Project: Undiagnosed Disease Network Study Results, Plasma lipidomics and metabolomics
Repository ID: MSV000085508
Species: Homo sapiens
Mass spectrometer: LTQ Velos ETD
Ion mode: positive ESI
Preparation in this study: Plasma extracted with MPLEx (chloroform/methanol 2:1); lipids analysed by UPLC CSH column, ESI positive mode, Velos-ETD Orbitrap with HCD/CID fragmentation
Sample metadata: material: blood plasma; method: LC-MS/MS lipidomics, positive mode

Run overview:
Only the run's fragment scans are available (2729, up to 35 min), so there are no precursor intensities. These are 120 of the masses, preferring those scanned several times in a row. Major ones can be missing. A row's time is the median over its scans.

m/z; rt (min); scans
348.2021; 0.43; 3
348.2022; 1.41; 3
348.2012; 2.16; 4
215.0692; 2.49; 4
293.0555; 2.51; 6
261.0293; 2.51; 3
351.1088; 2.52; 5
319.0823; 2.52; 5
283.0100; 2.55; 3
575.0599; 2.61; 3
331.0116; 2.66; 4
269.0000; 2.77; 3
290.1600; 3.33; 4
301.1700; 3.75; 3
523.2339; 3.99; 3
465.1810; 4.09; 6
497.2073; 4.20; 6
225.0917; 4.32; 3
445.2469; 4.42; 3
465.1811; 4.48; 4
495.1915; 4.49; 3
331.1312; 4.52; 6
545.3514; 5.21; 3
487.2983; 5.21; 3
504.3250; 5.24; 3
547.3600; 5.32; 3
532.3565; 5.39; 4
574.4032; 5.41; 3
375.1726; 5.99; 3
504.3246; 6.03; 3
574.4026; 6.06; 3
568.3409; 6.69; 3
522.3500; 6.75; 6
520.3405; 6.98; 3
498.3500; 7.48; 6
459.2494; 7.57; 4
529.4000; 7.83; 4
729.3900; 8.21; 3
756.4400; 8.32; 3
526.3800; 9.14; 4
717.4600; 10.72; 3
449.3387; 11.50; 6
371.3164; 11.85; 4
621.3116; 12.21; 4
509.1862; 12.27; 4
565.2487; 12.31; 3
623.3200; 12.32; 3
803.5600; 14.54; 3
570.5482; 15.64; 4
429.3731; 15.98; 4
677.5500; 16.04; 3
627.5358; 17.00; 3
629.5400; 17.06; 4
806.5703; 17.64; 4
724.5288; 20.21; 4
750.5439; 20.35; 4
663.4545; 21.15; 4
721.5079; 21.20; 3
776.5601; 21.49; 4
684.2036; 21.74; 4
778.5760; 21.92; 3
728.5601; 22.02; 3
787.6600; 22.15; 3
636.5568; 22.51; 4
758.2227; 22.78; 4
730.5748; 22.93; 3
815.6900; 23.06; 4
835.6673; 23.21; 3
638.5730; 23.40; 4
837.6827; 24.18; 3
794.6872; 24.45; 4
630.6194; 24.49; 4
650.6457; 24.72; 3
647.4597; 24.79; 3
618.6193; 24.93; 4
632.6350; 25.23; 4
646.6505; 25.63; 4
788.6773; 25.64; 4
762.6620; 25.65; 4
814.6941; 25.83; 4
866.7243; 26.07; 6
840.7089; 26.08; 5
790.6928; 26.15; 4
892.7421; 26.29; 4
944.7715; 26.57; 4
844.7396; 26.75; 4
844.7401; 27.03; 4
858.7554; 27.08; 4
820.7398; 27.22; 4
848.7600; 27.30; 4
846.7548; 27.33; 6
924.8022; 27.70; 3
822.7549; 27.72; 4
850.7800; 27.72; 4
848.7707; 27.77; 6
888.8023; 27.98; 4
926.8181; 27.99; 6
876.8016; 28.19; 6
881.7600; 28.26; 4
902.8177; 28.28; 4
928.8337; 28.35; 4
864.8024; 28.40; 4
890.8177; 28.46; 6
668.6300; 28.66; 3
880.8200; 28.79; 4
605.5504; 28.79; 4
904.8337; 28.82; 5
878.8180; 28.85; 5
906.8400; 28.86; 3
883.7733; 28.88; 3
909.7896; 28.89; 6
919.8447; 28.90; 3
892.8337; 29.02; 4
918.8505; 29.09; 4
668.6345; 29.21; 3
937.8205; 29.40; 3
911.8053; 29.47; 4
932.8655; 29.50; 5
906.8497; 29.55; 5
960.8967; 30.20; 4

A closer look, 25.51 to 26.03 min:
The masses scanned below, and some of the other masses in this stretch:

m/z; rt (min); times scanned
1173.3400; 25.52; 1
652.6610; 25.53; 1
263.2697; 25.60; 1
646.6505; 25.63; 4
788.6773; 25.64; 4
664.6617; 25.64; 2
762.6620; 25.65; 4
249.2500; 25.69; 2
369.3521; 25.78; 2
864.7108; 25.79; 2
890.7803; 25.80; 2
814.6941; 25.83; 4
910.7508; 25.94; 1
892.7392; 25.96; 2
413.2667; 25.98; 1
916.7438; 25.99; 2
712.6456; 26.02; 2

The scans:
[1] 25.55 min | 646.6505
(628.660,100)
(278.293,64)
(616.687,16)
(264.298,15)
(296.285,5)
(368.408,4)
Likely inorganic or metal-containing ion.

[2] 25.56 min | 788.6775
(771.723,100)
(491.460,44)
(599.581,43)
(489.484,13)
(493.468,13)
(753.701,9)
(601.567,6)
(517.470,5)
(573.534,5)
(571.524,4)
Tentative composition C49H90NO6+. This scan alone may not settle the call. Some main peaks are unassigned, so the spectrum may be mixed.

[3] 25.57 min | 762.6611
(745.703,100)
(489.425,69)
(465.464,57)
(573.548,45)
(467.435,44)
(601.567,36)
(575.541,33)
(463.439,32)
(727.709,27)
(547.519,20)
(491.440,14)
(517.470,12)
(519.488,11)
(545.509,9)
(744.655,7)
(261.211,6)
Composition C47H88NO6+; not identified further. This scan alone may not settle the call.

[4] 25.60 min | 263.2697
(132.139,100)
Tentative composition C14H35N2O2+.
Peak assignments:
  132.139 C7H18NO+

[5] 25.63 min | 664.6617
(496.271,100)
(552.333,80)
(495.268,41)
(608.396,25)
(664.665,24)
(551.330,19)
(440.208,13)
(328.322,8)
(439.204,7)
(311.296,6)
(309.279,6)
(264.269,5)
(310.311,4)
Tentative composition C43H86NO3+. Some main peaks are unassigned, so the spectrum may be mixed.

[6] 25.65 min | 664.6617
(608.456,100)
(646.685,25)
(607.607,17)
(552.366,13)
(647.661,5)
Tentative composition C43H86NO3+. Some main peaks are unassigned, so the spectrum may be mixed.

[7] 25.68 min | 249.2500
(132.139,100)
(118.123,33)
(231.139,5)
No confident match or formula.

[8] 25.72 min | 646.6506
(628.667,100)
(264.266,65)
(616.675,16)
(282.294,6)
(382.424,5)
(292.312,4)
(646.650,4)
Tentative composition C43H84NO2+. This scan alone may not settle the call. Some main peaks are unassigned, so the spectrum may be mixed.

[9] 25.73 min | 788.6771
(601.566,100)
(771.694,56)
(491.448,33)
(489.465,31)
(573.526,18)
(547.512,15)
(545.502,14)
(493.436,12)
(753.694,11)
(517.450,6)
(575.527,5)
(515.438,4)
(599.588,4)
Tentative composition C49H90NO6+.
Peak assignments:
  573.526 C38H69O3+
  547.512 C36H67O3+
  491.448 C32H59O3+

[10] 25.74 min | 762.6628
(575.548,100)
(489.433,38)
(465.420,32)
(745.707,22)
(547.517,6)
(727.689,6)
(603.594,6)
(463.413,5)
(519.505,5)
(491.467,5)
Composition C47H88NO6+; not identified further. This scan alone may not settle the call.

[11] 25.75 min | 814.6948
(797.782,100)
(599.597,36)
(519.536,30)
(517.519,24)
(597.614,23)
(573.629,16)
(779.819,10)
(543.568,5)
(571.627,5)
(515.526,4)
Composition C51H92NO6+; not identified further. This scan alone may not settle the call.

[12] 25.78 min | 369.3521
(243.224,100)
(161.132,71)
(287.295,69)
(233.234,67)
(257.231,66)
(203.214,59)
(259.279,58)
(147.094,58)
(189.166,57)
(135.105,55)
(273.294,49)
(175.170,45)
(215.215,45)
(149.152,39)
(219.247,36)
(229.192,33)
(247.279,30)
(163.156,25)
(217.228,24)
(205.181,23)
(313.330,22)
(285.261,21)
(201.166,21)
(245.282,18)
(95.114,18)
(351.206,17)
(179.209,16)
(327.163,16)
Tentative composition C27H45+. This scan alone may not settle the call. Some main peaks are unassigned, so the spectrum may be mixed.

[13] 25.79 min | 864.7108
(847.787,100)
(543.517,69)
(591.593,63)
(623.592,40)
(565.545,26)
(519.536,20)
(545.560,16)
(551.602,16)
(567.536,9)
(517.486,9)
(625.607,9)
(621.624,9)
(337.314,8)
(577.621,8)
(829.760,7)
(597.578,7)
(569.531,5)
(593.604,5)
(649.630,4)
Composition C55H94NO6+; not identified further. Likely class: Glycerolipids. This scan alone may not settle the call.
Peak assignments:
  649.630 C46H81O+
  593.604 C43H77+
  569.531 C39H69O2+
  567.536 C36H71O4+
  543.517 C37H67O2+
  517.486 C31H65O5+

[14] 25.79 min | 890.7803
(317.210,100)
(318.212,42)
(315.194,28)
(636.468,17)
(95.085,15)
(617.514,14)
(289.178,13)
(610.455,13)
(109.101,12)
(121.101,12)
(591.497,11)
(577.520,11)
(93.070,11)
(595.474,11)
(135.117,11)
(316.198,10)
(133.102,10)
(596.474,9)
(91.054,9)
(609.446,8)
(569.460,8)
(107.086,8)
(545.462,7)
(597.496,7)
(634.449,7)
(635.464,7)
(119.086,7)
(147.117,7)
Tentative composition C55H104NO7+.

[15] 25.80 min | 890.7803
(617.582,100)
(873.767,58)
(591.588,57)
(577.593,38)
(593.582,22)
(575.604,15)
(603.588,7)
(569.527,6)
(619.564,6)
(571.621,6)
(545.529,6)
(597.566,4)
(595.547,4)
Tentative composition C55H104NO7+. This scan alone may not settle the call.

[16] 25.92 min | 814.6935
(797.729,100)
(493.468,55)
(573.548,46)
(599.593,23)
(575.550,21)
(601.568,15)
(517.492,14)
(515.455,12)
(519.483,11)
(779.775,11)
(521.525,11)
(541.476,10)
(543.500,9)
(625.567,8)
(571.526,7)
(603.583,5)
Tentative composition C51H92NO6+. This scan alone may not settle the call.

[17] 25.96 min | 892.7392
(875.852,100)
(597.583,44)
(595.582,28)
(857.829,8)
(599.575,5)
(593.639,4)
Tentative composition C57H98NO6+. Some main peaks are unassigned, so the spectrum may be mixed.

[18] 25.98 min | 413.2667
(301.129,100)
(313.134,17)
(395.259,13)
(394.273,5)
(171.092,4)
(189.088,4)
Tentative composition C24H38NaO4+. Another ion of the same compound would help confirm this.

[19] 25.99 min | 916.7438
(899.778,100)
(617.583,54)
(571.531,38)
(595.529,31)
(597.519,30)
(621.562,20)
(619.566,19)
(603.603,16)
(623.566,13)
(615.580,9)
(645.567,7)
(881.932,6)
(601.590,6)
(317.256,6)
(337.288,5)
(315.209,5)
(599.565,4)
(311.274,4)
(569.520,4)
Tentative composition C59H98NO6+. This scan alone may not settle the call.

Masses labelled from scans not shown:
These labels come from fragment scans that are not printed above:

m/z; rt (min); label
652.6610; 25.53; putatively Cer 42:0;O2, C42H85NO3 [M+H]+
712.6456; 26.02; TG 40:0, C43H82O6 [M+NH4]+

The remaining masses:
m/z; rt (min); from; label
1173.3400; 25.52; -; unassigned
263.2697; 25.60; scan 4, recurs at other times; tentatively C14H35N2O2+ (perhaps background, or a peak's tail)
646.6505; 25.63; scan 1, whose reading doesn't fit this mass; unassigned
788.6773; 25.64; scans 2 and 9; tentatively C49H90NO6+ (the spectrum may be mixed)
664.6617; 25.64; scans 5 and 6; tentatively C43H86NO3+ (the spectrum may be mixed)
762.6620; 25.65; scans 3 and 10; probably C47H88NO6+
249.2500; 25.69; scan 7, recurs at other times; unassigned (perhaps background, or a peak's tail)
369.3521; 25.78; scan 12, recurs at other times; tentatively C27H45+ (the spectrum may be mixed) (perhaps background, or a peak's tail)
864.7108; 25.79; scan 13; probably C55H94NO6+
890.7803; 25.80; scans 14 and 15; tentatively C55H104NO7+
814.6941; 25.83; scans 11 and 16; probably C51H92NO6+
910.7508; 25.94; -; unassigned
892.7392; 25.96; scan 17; tentatively C57H98NO6+ (the spectrum may be mixed)
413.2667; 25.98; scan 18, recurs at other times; tentatively C24H38NaO4+ (perhaps background, or a peak's tail)
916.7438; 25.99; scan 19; tentatively C59H98NO6+